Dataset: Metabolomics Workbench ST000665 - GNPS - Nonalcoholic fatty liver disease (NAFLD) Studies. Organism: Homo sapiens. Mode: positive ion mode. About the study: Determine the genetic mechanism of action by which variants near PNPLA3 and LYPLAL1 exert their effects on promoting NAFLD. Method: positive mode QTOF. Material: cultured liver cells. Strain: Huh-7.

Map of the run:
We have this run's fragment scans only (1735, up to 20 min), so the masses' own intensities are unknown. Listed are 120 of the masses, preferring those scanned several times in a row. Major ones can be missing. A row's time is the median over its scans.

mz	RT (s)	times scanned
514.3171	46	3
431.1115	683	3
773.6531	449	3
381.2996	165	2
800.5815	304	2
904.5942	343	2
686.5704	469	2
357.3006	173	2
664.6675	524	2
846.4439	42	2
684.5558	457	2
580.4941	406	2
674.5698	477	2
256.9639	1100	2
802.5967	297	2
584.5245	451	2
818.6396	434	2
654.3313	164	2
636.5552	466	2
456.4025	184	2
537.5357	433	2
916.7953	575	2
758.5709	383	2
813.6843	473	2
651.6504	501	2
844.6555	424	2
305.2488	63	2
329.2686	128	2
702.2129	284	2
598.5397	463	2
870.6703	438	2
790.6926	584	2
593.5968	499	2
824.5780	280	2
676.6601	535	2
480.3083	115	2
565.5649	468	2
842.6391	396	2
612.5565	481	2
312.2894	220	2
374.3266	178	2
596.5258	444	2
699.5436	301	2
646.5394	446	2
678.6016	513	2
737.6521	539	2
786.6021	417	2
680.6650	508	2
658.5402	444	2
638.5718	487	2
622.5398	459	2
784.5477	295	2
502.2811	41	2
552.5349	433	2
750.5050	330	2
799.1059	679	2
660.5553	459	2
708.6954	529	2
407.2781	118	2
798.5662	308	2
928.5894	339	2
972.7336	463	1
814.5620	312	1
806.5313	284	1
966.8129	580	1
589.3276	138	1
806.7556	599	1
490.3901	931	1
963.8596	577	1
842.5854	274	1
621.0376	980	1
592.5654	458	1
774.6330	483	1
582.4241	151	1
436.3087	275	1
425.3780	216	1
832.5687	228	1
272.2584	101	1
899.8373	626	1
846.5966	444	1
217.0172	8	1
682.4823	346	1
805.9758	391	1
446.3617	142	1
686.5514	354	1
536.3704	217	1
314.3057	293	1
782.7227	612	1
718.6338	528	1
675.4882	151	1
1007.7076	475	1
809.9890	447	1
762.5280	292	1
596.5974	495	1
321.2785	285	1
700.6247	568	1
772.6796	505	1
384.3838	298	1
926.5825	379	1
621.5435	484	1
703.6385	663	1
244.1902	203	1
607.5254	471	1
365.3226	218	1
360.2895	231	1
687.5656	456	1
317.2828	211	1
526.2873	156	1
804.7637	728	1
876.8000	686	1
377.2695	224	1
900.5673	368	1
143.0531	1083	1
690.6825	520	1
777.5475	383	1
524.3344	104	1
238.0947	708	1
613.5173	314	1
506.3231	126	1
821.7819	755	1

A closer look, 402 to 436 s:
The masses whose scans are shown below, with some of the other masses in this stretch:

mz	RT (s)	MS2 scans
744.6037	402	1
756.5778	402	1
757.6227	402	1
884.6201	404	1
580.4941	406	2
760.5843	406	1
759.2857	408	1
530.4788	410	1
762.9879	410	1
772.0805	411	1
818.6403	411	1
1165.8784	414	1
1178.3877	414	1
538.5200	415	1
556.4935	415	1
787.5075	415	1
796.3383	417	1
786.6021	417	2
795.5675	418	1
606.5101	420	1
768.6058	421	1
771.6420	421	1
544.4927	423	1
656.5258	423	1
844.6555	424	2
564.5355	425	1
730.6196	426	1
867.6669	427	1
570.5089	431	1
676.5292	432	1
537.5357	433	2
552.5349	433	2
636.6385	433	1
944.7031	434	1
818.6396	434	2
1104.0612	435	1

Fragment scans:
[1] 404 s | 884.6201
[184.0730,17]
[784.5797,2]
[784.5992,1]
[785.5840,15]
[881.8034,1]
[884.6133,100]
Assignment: Level 3: PC 44:9 | C52H86NO8P | [M+H]+.
Peak formulas, by exact mass:
184.0730 C5H15NO4P+
784.5797 C51H79NO3P+
784.5992 C48H83NO5P+
785.5840 C48H82O6P+
884.6133 precursor

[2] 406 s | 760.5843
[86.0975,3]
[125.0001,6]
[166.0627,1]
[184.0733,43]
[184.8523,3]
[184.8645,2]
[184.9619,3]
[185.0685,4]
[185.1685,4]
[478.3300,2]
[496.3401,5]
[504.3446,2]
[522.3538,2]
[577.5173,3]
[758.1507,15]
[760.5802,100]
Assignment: PC 34:1, C42H82NO8P, [M+H]+; phosphatidylcholine by its class-specific fragments.
Peak formulas, by exact mass:
86.0975 C5H12N+
125.0001 C2H6O4P+
184.0733 C5H15NO4P+
185.0685 C8H11NO4+•
478.3300 C24H49NO6P+
496.3401 C24H51NO7P+
504.3446 C26H51NO6P+
522.3538 C26H53NO7P+
577.5173 C37H69O4+
760.5802 precursor

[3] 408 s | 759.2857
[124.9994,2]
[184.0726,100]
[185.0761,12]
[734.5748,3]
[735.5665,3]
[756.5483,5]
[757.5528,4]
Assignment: Tentative formulas, best first: C42H44N2NaO10+ 0.26.

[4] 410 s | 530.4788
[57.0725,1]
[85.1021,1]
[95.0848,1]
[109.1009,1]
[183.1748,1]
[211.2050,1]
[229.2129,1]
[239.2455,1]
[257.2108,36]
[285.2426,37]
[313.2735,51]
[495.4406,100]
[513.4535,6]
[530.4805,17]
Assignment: Fragments are those of a diacylglycerol. Mass fits DG 28:0, C31H60O5, as [M+NH4]+. Sum composition; the individual chains are not resolved.
Peak formulas, by exact mass:
257.2108 C15H29O3+
285.2426 C17H33O3+
313.2735 C19H37O3+
495.4406 C31H59O4+
513.4535 C31H61O5+
530.4805 precursor

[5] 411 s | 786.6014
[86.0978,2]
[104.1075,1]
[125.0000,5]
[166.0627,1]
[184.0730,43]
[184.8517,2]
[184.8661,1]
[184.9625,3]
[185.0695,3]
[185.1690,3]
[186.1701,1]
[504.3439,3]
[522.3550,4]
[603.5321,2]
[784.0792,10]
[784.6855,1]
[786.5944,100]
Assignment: Fragments are those of a phosphatidylcholine. Mass fits PC 36:2, C44H84NO8P, as [M+H]+.
Peak formulas, by exact mass:
125.0000 C2H6O4P+
184.0730 C5H15NO4P+
504.3439 C26H51NO6P+
522.3550 C26H53NO7P+
786.5944 precursor

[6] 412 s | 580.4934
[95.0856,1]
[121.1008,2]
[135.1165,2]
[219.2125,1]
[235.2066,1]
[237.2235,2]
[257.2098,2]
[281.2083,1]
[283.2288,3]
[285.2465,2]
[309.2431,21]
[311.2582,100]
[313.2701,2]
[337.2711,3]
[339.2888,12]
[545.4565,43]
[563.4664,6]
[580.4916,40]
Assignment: Level 3: DG 16:1_16:2 | C35H62O5 | [M+NH4]+.
Peak formulas, by exact mass:
309.2431 C19H33O3+
311.2582 C19H35O3+
339.2888 C21H39O3+
545.4565 C35H61O4+
563.4664 C35H63O5+
580.4916 precursor

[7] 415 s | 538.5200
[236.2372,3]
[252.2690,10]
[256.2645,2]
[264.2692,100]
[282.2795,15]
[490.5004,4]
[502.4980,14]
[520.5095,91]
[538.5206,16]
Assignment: Cer 18:1;O2/16:0, C34H67NO3, [M+H]+; ceramide by its class-specific fragments.
Peak formulas, by exact mass:
252.2690 C17H34N+
264.2692 C18H34N+
282.2795 C18H36NO+
502.4980 C34H64NO+
520.5095 C34H66NO2+
538.5206 precursor

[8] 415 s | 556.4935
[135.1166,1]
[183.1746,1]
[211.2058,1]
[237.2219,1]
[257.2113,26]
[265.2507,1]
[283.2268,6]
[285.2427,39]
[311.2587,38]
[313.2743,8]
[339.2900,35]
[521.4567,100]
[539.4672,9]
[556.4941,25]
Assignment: Fragments are those of a diacylglycerol. Mass fits DG 30:1, C33H62O5, as [M+NH4]+.
Peak formulas, by exact mass:
257.2113 C15H29O3+
283.2268 C17H31O3+
285.2427 C17H33O3+
311.2587 C19H35O3+
313.2743 C19H37O3+
339.2900 C21H39O3+
521.4567 C33H61O4+
539.4672 C33H63O5+
556.4941 precursor

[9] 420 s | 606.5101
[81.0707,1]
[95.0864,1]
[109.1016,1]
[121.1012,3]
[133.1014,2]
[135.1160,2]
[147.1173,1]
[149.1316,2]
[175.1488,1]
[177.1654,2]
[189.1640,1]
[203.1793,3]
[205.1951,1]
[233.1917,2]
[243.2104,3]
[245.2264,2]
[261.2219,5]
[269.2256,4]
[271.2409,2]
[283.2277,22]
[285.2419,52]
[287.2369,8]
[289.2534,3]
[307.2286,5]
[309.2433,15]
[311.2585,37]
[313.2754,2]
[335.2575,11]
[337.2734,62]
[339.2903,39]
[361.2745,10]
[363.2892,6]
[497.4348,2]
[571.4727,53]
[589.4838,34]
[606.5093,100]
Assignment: Lipid: DG 34:4 (C37H64O5, [M+NH4]+). Sum composition; the individual chains are not resolved.
Peak formulas, by exact mass:
121.1012 C9H13+
203.1793 C15H23+
243.2104 C18H27+
261.2219 C18H29O+
269.2256 C20H29+
283.2277 C17H31O3+
285.2419 C17H33O3+
287.2369 C20H31O+
289.2534 C20H33O+
307.2286 C19H31O3+
309.2433 C19H33O3+
311.2585 C19H35O3+
335.2575 C21H35O3+
337.2734 C21H37O3+
339.2903 C21H39O3+
361.2745 C23H37O3+
363.2892 C23H39O3+
571.4727 C37H63O4+
589.4838 C37H65O5+
606.5093 precursor

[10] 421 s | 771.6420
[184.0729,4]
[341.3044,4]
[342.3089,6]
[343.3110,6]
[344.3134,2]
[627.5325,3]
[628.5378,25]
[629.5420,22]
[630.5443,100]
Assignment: Tentatively the lipid SM 39:2;O2 (C44H87N2O6P, [M+H]+).

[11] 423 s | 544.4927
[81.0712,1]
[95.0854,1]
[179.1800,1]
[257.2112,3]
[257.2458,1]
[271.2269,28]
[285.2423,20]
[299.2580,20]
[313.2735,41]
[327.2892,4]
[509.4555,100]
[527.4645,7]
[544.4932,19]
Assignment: Fragments are those of a diacylglycerol. Mass fits DG 29:0, C32H62O5, as [M+NH4]+.
Peak formulas, by exact mass:
271.2269 C16H31O3+
285.2423 C17H33O3+
299.2580 C18H35O3+
313.2735 C19H37O3+
327.2892 C20H39O3+
509.4555 C32H61O4+
544.4932 precursor

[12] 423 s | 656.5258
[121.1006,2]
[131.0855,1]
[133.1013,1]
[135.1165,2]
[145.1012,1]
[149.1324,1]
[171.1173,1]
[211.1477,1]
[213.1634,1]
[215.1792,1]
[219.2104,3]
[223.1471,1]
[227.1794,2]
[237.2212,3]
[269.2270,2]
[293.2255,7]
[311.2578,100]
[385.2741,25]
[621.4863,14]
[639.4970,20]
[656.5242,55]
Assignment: diacylglycerol; DG 16:1_22:6; C41H66O5; [M+NH4]+.
Peak formulas, by exact mass:
293.2255 C22H29+
311.2578 C19H35O3+
385.2741 C25H37O3+
621.4863 C41H65O4+
639.4970 C41H67O5+
656.5242 precursor

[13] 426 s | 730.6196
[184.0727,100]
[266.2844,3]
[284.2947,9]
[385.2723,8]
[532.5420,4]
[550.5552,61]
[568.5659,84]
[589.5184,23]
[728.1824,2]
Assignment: Mass differences fit C6H10O5 to 568.5659, C6H12O6 to 550.5552.

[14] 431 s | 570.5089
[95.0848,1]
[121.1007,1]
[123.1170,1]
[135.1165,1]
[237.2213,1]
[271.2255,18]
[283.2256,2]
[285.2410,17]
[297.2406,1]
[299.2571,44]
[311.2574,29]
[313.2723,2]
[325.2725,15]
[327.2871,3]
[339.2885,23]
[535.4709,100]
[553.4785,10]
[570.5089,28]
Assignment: Fragments are those of a diacylglycerol. Mass fits DG 31:1, C34H64O5, as [M+NH4]+. Only the total of carbons and double bonds is known.
Peak formulas, by exact mass:
271.2255 C16H31O3+
299.2571 C18H35O3+
311.2574 C19H35O3+
325.2725 C20H37O3+
339.2885 C21H39O3+
535.4709 C34H63O4+
570.5089 precursor

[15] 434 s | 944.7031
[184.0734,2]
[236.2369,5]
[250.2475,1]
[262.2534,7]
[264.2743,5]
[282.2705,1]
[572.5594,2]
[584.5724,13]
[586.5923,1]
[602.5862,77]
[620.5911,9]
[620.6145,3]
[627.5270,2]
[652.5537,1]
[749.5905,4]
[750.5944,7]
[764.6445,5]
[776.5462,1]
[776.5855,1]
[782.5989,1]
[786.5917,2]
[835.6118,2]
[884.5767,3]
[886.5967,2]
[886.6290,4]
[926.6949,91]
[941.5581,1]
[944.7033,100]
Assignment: Tentatively the lipid Hex2Cer 40:2;O2 (C52H97NO13, [M+H]+).
Peak formulas, by exact mass:
236.2369 C16H30N+
262.2534 C18H32N+
602.5862 C40H76NO2+
749.5905 C45H81O8+
764.6445 C46H86NO7+
886.6290 C48H88NO13+
926.6949 C52H96NO12+
944.7033 precursor

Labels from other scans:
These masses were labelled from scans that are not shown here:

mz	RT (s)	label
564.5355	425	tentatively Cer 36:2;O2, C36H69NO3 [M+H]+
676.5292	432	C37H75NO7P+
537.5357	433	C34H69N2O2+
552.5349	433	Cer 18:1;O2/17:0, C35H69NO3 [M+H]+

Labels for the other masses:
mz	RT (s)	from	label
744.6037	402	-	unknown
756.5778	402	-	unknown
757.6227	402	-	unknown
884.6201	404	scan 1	PC 44:9, C52H86NO8P [M+H]+
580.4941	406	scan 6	DG 16:1_16:2, C35H62O5 [M+NH4]+
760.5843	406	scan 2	PC 34:1, C42H82NO8P [M+H]+
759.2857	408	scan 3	unknown
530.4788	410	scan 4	DG 28:0, C31H60O5 [M+NH4]+
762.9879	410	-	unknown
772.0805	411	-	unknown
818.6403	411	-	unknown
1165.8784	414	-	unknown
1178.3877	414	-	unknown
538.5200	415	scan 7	Cer 18:1;O2/16:0, C34H67NO3 [M+H]+
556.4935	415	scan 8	DG 30:1, C33H62O5 [M+NH4]+
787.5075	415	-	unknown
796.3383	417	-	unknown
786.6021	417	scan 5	PC 36:2, C44H84NO8P [M+H]+
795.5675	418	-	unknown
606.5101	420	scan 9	DG 34:4, C37H64O5 [M+NH4]+
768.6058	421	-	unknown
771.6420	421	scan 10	tentatively SM 39:2;O2, C44H87N2O6P [M+H]+
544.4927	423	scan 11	DG 29:0, C32H62O5 [M+NH4]+
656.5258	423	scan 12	DG 16:1_22:6, C41H66O5 [M+NH4]+
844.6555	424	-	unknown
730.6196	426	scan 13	unknown
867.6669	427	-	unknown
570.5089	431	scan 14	DG 31:1, C34H64O5 [M+NH4]+
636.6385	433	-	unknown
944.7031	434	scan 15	tentatively Hex2Cer 40:2;O2, C52H97NO13 [M+H]+
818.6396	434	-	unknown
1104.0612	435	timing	probably [2M+H]+ of the molecule that gives 552.5349 (Cer 18:1;O2/17:0)

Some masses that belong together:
- At 433 s, 2 masses probably come from one molecule, Cer 18:1;O2/17:0 (C35H69NO3): 552.5349 [M+H]+ and 1104.0612 [2M+H]+.